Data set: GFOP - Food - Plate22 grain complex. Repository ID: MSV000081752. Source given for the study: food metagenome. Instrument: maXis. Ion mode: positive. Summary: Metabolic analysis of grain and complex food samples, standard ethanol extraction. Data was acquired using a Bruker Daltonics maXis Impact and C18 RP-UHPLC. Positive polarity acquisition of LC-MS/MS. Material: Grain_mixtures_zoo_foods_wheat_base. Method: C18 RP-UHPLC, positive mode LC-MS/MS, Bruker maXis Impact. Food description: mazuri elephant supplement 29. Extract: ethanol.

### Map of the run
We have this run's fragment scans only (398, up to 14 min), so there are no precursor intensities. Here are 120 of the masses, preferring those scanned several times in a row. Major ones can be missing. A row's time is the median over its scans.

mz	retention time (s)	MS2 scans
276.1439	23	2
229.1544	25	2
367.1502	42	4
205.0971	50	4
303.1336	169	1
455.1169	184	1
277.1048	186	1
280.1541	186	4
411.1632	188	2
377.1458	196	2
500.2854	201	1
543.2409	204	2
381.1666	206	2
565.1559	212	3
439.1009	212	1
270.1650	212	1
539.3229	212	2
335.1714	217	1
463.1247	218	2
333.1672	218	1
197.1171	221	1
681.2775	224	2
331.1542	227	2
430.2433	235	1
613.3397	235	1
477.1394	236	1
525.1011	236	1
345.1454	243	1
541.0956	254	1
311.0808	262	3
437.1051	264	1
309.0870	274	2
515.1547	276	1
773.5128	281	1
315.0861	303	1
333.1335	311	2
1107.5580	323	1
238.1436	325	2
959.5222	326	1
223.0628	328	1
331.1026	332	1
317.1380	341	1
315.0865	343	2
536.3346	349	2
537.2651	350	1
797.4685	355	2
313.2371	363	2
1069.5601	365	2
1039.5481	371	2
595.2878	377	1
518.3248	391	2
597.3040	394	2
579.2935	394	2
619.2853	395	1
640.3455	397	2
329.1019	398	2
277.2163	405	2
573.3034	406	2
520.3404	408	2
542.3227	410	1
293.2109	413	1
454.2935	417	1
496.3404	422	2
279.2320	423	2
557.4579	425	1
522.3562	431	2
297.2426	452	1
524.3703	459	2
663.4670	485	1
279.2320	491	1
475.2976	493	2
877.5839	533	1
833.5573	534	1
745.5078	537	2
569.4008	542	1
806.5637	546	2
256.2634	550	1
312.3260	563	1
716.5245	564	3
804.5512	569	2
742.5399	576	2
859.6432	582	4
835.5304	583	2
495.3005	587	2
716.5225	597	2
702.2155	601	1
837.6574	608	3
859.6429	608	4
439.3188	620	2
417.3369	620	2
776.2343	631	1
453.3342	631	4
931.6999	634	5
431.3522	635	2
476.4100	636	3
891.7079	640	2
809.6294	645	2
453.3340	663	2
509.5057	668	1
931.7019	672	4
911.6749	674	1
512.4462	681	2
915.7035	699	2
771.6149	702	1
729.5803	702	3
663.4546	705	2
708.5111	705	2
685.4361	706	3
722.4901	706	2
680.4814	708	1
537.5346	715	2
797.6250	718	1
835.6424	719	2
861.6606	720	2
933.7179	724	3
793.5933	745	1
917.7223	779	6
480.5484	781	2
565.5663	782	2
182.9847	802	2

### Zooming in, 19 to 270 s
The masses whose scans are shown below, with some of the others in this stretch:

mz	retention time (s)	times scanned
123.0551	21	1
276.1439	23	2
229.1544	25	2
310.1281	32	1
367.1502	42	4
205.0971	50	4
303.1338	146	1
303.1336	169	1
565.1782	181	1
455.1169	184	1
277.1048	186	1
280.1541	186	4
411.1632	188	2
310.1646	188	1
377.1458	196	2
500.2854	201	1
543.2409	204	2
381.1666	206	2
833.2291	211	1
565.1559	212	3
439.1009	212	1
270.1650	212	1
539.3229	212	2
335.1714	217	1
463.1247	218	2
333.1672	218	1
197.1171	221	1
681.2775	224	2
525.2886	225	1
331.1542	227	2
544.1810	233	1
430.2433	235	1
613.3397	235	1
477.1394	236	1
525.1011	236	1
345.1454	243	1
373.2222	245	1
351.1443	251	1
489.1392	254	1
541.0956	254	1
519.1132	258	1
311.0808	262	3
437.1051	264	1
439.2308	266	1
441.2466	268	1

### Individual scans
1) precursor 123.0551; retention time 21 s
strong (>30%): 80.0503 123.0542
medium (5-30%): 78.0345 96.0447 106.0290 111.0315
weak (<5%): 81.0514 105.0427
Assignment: Tentatively Nicotinamide, NC(=O)c1cccnc1 (C6H6N2O, [M+H]+). The call may need more than this one scan. (p = 0.62).
Possible structures for C6H6N2O [M+H]+ (probability):
  62% Nicotinamide, NC(=O)c1cccnc1
  38% none of these
Peak formulas, by exact mass:
  123.0542: precursor
  106.0290: C6H4NO+ (NH3 lost)
  96.0447: C5H6NO+ (HCN lost)
  80.0503: C5H6N+ (HNCO lost)
  78.0345: C5H4N+ (CH3NO lost)

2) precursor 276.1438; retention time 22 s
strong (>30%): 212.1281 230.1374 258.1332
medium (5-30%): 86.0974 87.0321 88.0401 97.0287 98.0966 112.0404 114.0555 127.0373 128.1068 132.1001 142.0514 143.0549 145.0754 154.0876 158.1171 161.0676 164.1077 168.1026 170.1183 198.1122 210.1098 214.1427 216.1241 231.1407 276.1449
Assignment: Composition C12H22NO6+; not identified further. (p = 1.00).
Possible structures for C12H23NO7 [M+H-H2O]+ (probability):
  18% CC(C)CC(NCC(=O)C(O)C(O)C(O)CO)C(=O)O
  16% CC(C)CC(NC(C=O)C(O)C(O)C(O)CO)C(=O)O
  66% none of these
Peak formulas, by exact mass:
  276.1449: precursor
  258.1332: C12H20NO5+ (H2O lost)
  212.1281: C11H18NO3+ (CH2O2 + H2O lost)
  198.1122: C10H16NO3+ (C2H6O3 lost)
  170.1183: C9H16NO2+ (C3H6O4 lost)
  168.1026: C9H14NO2+ (C3H8O4 lost)
  164.1077: C10H14NO+
  158.1171: C8H16NO2+ (C4H6O4 lost)
  128.1068: C7H14NO+ (C5H8O5 lost)
  114.0555: C5H8NO2+ (C7H14O4 lost)
  98.0966: C6H12N+ (C6H10O6 lost)
  97.0287: C5H5O2+ (C7H17NO4 lost)
  88.0401: C3H6NO2+ (C9H16O4 lost)

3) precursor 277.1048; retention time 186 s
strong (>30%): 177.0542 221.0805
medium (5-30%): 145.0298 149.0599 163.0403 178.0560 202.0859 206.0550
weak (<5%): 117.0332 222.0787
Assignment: Ion formula probably C13H18NaO5+. Another ion of the same compound would help confirm this. (p = 0.59).
Peak formulas, by exact mass:
  221.0805: C12H13O4+
  206.0550: C9H11NaO4+•
  177.0542: C10H9O3+
  149.0599: C9H9O2+ (C4H9NaO3 lost)
  117.0332: C8H5O+

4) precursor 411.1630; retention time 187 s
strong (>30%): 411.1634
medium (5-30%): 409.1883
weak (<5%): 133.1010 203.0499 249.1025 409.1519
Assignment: Ion formula probably C18H28NaO9+. This scan alone may not settle the call.

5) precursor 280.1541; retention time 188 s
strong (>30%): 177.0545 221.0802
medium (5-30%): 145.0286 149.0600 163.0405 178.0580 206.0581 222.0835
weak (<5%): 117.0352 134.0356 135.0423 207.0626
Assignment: [M]+ of C15H22NO4, probably Feruloylcholine, COc1cc(C=CC(=O)OCC[N+](C)(C)C)ccc1O. (p = 0.76).
Possible structures for C15H22NO4 [M]+ (probability):
  76% Feruloylcholine, COc1cc(C=CC(=O)OCC[N+](C)(C)C)ccc1O
  5% COc1ccc(C=CC(=O)OCC[N+](C)(C)C)cc1O
  19% none of these
Peak formulas, by exact mass:
  221.0802: C12H13O4+ (*CCOC(=O)C=Cc1ccc(O)c(OC)c1)
  206.0581: C11H10O4+•
  177.0545: C10H9O3+ feruloyl acylium
  149.0600: C9H9O2+ (*C=Cc1ccc(O)c(OC)c1)
  145.0286: C9H5O2+

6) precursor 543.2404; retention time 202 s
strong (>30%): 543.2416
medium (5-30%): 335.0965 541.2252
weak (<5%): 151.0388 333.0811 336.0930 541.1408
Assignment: Ion C24H40NaO12+, likely [M+Na]+ of C24H40O12; structure open.

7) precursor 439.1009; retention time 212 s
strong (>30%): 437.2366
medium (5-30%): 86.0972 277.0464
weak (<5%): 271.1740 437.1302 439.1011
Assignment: Ion formula probably C21H20NaO9+. This scan alone may not settle the call. Some main peaks are unassigned, so the spectrum may be mixed.

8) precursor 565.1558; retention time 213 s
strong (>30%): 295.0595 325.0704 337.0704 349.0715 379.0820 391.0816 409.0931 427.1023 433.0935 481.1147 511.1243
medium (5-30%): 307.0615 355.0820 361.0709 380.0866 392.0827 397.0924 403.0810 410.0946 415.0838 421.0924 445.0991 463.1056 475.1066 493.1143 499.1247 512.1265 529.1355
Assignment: Composition C26H29O14+; not identified further.

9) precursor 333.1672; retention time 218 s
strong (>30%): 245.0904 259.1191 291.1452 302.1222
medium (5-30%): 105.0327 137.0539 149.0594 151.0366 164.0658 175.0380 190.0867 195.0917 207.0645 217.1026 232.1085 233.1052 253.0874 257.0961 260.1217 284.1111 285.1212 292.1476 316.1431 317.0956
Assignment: Ion formula probably C15H21N6O3+. This scan alone may not settle the call. (p = 0.69).
Peak formulas, by exact mass:
  291.1452: C14H19N4O3+ (CH2N2 lost)
  285.1212: C14H15N5O2+•
  259.1191: C13H15N4O2+ (C2H6N2O lost)
  245.0904: C11H11N5O2+•
  232.1085: C12H14N3O2+ (C3H7N3O lost)
  207.0645: C9H9N3O3+•
  195.0917: C13H11N2+ (C2H10N4O3 lost)
  190.0867: C11H12NO2+ (C4H9N5O lost)
  149.0594: C9H9O2+ (C6H12N6O lost)
  105.0327: C7H5O+

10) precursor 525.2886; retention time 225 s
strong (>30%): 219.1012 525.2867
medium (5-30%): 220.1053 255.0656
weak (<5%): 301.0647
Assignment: [M+Na]+ of C22H46O12, probably undecaethylene glycol, OCCOCCOCCOCCOCCOCCOCCOCCOCCOCCOCCO. Another ion of the same compound would help confirm this. (p = 0.76).
Peak formulas, by exact mass:
  525.2867: precursor
  219.1012: C13H15O3+

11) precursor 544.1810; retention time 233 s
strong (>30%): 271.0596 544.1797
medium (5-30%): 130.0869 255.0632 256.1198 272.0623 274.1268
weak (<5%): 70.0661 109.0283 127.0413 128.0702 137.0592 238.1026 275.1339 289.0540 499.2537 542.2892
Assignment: Ion C27H30NO11+, likely [M+H]+ of C27H29NO11; structure open. (p = 0.75).
Peak formulas, by exact mass:
  544.1797: precursor
  271.0596: C15H11O5+
  130.0869: C6H12NO2+
  128.0702: C6H10NO2+

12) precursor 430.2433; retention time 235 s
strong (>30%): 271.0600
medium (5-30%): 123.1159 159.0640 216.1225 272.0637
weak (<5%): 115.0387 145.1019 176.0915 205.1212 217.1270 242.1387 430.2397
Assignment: Composition C21H36NO8+; not identified further. This scan alone may not settle the call. Some main peaks are unassigned, so the spectrum may be mixed.

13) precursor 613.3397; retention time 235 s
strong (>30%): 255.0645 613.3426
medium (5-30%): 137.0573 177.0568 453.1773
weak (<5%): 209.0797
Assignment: Tentatively HO-PEG13-OH, OCCOCCOCCOCCOCCOCCOCCOCCOCCOCCOCCOCCOCCO (C26H54O14, [M+Na]+). Another ion of the same compound would help confirm this. (p = 0.64).
Peak formulas, by exact mass:
  613.3426: precursor
  255.0645: C15H11O4+

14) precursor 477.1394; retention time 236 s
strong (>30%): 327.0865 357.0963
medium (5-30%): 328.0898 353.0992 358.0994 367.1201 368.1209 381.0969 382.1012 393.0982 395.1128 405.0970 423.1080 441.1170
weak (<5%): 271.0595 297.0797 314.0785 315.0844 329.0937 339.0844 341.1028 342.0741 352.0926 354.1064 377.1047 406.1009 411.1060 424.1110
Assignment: Likely COc1cc(-c2cc(=O)c3c(O)c(C4OC(CO)C(O)C(O)C4O)c(OC)cc3o2)ccc1O or a close isomer (C23H24O11, [M+H]+). (p = 0.82).
Peak formulas, by exact mass:
  441.1170: C23H21O9+ (2 H2O lost)
  423.1080: C23H19O8+ (3 H2O lost)
  405.0970: C23H17O7+
  395.1128: C22H19O7+
  381.0969: C21H17O7+
  357.0963: C19H17O7+ (C4H8O4 lost)
  327.0865: C18H15O6+ (C5H10O5 lost)
  271.0595: C15H11O5+

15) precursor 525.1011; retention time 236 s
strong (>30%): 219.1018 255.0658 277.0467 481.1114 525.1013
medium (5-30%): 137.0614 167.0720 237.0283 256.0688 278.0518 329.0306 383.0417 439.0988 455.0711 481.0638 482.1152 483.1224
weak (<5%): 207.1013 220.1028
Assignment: Likely Malonyldaidzin, O=C(O)CC(=O)OCC1OC(Oc2ccc3c(=O)c(-c4ccc(O)cc4)coc3c2)C(O)C(O)C1O or a close isomer (C24H22O12, [M+Na]+). (p = 0.76).
Possible structures for C24H22O12 [M+Na]+ (probability):
  21% Malonyldaidzin, O=C(O)CC(=O)OCC1OC(Oc2ccc3c(=O)c(-c4ccc(O)cc4)coc3c2)C(O)C(O)C1O
  13% O=C(O)CC(=O)OCC1OC(Oc2cc(O)c3c(=O)c(-c4ccccc4)coc3c2)C(O)C(O)C1O
  66% none of these
Peak formulas, by exact mass:
  525.1013: precursor
  481.1114: C23H22NaO10+ (CO2 lost)
  439.0988: C21H20NaO9+ (C3H2O3 lost)
  277.0467: C15H10NaO4+
  255.0658: C15H11O4+
  219.1018: C13H15O3+
  207.1013: C12H15O3+

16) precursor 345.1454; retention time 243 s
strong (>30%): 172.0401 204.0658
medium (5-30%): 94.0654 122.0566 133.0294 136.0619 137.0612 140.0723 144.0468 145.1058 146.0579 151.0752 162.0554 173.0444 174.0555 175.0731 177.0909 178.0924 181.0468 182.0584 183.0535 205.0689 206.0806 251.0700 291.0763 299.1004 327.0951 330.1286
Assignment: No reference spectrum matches. No confident formula. By mass alone: 136.0619 C5H6N5+, 94.0654 C6H8N+.

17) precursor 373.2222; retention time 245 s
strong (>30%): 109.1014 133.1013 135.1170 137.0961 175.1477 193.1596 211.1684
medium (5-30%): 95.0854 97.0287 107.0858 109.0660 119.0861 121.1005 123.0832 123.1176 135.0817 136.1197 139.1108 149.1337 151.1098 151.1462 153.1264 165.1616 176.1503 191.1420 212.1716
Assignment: Ion C19H33O7+, likely [M+H]+ of C19H32O7; structure open. (p = 0.96).
Possible structures for C19H32O7 [M+H]+ (probability):
  12% CC1=CC(=O)CC(C)(C)C1CCC(C)OC1OC(CO)C(O)C(O)C1O
  88% none of these
Peak formulas, by exact mass:
  211.1684: C13H23O2+ (C6H10O5 lost)
  193.1596: C13H21O+ (C6H12O6 lost)
  175.1477: C13H19+ (C6H14O7 lost)
  153.1264: C10H17O+
  139.1108: C9H15O+
  137.0961: C9H13O+
  135.1170: C10H15+
  133.1013: C10H13+
  123.1176: C9H15+
  121.1005: C9H13+
  119.0861: C9H11+
  109.1014: C8H13+
  107.0858: C8H11+
  97.0287: C5H5O2+
  95.0854: C7H11+

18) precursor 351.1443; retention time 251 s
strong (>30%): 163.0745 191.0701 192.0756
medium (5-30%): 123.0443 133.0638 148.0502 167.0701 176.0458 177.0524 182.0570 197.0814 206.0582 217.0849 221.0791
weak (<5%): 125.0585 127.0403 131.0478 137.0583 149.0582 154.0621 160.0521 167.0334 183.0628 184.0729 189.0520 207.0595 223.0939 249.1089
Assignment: Ion C18H23O7+, likely [M+H]+ of C18H22O7; structure open. (p = 0.86).
Peak formulas, by exact mass:
  217.0849: C13H13O3+ (C5H10O4 lost)
  197.0814: C10H13O4+ (C8H10O3 lost)
  191.0701: C11H11O3+ (C7H12O4 lost)
  182.0570: C9H10O4+•
  176.0458: C10H8O3+•
  167.0701: C9H11O3+ (C9H12O4 lost)
  163.0745: C10H11O2+ (C8H12O5 lost)
  133.0638: C9H9O+
  123.0443: C7H7O2+

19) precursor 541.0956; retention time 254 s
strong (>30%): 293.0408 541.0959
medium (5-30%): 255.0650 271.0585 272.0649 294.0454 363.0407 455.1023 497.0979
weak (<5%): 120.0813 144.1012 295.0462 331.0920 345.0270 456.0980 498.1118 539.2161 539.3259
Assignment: Composition C24H22NaO13+; not identified further.

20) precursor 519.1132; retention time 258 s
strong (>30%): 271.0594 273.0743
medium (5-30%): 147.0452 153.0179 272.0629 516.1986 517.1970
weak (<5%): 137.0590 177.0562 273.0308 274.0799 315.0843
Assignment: Likely O=C(O)CC(=O)OCC1OC(Oc2cc(O)c3c(=O)cc(-c4ccc(O)cc4)oc3c2)C(O)C(O)C1O or a close isomer (C24H22O13, [M+H]+). (p = 0.80).
Peak formulas, by exact mass:
  271.0594: C15H11O5+
  153.0179: C7H5O4+
  137.0590: C8H9O2+

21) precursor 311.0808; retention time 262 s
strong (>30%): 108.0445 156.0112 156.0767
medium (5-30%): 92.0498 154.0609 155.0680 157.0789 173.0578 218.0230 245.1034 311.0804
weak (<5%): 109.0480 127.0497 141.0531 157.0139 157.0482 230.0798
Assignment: [M+H]+ of C12H14N4O4S, probably Sulfadimethoxine, COc1cc(NS(=O)(=O)c2ccc(N)cc2)nc(OC)n1. (p = 0.79).
Possible structures for C12H14N4O4S [M+H]+ (probability):
  79% Sulfadimethoxine, COc1cc(NS(=O)(=O)c2ccc(N)cc2)nc(OC)n1
  9% sulphamoprine, COc1cc(OC)nc(NS(=O)(=O)c2ccc(N)cc2)n1
  5% Sulfadoxine, COc1ncnc(NS(=O)(=O)c2ccc(N)cc2)c1OC
  7% none of these
Peak formulas, by exact mass:
  311.0804: precursor
  245.1034: C12H13N4O2+ (H2O2S lost)
  218.0230: C6H8N3O4S+ (*S(=O)(=O)Nc1cc(OC)nc(OC)n1)
  156.0767: C6H10N3O2+ (*Nc1cc(OC)nc(OC)n1)
  156.0112: C6H6NO2S+ (*S(=O)(=O)c1ccc(N)cc1)
  154.0609: C6H8N3O2+ (*Nc1cc(OC)nc(OC)n1)
  108.0445: C6H6NO+
  92.0498: C6H6N+ (*c1ccc(N)cc1)

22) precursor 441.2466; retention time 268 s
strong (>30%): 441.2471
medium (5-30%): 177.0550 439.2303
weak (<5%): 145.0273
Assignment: Composition C21H38NaO8+; not identified further. This scan alone may not settle the call.

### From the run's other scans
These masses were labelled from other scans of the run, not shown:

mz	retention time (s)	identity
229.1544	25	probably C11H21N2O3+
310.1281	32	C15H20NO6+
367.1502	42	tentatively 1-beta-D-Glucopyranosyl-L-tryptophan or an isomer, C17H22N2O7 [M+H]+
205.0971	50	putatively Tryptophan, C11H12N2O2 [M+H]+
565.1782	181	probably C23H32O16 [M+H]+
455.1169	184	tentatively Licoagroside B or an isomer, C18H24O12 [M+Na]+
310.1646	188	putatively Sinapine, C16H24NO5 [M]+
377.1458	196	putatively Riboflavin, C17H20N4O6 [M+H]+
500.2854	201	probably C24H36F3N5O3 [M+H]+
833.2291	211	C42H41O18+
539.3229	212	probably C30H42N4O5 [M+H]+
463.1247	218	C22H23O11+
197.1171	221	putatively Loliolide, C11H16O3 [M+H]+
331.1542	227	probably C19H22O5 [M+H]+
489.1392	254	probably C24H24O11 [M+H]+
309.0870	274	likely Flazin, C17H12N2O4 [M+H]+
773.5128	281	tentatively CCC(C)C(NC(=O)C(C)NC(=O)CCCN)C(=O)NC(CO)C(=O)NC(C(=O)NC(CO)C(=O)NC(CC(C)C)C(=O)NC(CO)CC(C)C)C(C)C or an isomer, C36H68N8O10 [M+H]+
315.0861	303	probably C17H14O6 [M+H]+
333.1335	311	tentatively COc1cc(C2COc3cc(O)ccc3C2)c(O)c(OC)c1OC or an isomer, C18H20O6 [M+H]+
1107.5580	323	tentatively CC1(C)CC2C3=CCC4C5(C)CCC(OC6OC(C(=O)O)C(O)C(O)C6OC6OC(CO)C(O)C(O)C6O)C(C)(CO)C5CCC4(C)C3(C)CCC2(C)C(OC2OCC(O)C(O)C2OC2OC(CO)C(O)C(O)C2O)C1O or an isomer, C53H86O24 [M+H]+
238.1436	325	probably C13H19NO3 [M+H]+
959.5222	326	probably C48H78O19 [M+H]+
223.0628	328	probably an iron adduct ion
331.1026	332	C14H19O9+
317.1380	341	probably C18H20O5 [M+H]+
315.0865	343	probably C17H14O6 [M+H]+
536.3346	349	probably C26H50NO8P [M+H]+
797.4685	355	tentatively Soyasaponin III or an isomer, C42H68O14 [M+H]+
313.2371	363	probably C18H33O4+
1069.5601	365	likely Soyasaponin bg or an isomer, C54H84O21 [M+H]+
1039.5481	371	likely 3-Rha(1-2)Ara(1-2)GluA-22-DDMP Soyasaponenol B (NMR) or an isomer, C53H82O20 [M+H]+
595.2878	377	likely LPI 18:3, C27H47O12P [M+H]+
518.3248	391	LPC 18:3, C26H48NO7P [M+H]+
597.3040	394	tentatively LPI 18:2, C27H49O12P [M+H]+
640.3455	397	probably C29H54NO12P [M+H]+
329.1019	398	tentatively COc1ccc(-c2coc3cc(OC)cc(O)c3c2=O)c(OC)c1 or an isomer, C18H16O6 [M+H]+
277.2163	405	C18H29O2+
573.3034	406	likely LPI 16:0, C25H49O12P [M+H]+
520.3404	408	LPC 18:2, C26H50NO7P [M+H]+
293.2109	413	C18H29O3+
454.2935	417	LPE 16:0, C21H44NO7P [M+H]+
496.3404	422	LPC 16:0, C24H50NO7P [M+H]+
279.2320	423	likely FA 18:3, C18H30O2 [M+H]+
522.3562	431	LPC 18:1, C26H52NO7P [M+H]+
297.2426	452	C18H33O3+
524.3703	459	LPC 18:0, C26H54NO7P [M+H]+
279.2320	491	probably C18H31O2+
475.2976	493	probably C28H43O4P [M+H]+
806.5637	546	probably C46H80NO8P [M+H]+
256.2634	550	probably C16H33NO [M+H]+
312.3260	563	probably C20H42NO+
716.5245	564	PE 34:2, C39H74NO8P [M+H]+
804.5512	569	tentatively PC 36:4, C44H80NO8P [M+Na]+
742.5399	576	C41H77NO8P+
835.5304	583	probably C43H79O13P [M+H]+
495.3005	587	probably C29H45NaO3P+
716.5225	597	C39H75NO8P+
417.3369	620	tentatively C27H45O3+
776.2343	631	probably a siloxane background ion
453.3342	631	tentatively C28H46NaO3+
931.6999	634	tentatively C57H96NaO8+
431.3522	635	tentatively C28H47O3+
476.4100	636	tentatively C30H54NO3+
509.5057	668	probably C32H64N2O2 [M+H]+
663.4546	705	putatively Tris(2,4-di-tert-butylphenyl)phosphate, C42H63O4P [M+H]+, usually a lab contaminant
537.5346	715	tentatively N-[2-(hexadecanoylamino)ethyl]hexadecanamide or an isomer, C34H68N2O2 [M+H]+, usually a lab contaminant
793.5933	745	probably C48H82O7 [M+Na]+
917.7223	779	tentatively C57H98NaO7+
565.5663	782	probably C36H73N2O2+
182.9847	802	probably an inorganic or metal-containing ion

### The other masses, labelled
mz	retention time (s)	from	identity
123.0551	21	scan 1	tentatively Nicotinamide, C6H6N2O [M+H]+
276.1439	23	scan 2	C12H22NO6+
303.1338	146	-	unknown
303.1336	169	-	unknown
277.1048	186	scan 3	tentatively C13H18NaO5+
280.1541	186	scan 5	likely Feruloylcholine, C15H22NO4 [M]+
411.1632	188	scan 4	tentatively C18H28NaO9+
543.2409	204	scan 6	probably C24H40O12 [M+Na]+
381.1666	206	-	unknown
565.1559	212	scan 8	probably C26H29O14+
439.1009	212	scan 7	tentatively C21H20NaO9+ (the spectrum may be mixed)
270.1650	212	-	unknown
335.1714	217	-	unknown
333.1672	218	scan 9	tentatively C15H21N6O3+
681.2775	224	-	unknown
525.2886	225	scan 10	likely undecaethylene glycol, C22H46O12 [M+Na]+, usually a lab contaminant
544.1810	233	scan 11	probably C27H29NO11 [M+H]+
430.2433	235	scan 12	probably C21H36NO8+ (the spectrum may be mixed)
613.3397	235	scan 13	tentatively HO-PEG13-OH, C26H54O14 [M+Na]+, usually a lab contaminant
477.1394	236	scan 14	likely COc1cc(-c2cc(=O)c3c(O)c(C4OC(CO)C(O)C(O)C4O)c(OC)cc3o2)ccc1O or an isomer, C23H24O11 [M+H]+
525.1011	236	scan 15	likely Malonyldaidzin or an isomer, C24H22O12 [M+Na]+
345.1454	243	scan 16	unknown
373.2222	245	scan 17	probably C19H32O7 [M+H]+
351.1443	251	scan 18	probably C18H22O7 [M+H]+
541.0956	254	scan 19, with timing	probably [M+Na]+ of the molecule that gives 519.1132 (C24H22O13)
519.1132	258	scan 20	likely O=C(O)CC(=O)OCC1OC(Oc2cc(O)c3c(=O)cc(-c4ccc(O)cc4)oc3c2)C(O)C(O)C1O or an isomer, C24H22O13 [M+H]+
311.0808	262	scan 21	likely Sulfadimethoxine, C12H14N4O4S [M+H]+, often an added standard
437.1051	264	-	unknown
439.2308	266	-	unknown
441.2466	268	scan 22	probably C21H38NaO8+
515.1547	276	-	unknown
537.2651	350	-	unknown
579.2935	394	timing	probably [M+H-H2O]+ of the molecule that gives 597.3040 (tentatively LPI 18:2)
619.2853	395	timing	probably [M+Na]+ of the molecule that gives 597.3040 (tentatively LPI 18:2)
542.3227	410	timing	probably [M+Na]+ of the molecule that gives 520.3404 (LPC 18:2)
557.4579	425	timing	probably [2M+H]+ of the molecule that gives 279.2320 (likely FA 18:3)
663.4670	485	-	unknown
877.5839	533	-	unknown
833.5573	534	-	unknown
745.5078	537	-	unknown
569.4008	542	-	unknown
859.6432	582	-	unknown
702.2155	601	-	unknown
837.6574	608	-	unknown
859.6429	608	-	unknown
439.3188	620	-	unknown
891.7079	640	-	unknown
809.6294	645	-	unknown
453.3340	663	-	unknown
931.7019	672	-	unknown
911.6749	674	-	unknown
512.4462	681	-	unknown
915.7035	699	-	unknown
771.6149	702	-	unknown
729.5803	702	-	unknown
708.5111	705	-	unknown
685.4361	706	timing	probably [M+Na]+ of the molecule that gives 663.4546 (putatively Tris(2,4-di-tert-butylphenyl)phosphate), usually a lab contaminant
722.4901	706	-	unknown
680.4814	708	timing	probably [M+NH4]+ of the molecule that gives 663.4546 (putatively Tris(2,4-di-tert-butylphenyl)phosphate), usually a lab contaminant
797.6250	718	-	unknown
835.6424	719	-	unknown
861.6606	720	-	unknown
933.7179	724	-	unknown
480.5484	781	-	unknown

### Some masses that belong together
- At 258 s, 2 masses probably come from one molecule, likely O=C(O)CC(=O)OCC1OC(Oc2cc(O)c3c(=O)cc(-c4ccc(O)cc4)oc3c2)C(O)C(O)C1O or an isomer (C24H22O13): 519.1132 [M+H]+ and 541.0956 [M+Na]+.
- At 394 s, 3 masses probably come from one molecule, tentatively LPI 18:2 (C27H49O12P): 597.3040 [M+H]+, 619.2853 [M+Na]+ and 579.2935 [M+H-H2O]+.
- At 408 s, 2 masses probably come from one molecule, LPC 18:2 (C26H50NO7P): 520.3404 [M+H]+ and 542.3227 [M+Na]+.
- At 423 s, 2 masses probably come from one molecule, likely FA 18:3 (C18H30O2): 279.2320 [M+H]+ and 557.4579 [2M+H]+.
- At 705 s, 3 masses probably come from one molecule, putatively Tris(2,4-di-tert-butylphenyl)phosphate (C42H63O4P), usually a lab contaminant: 663.4546 [M+H]+, 685.4361 [M+Na]+ and 680.4814 [M+NH4]+.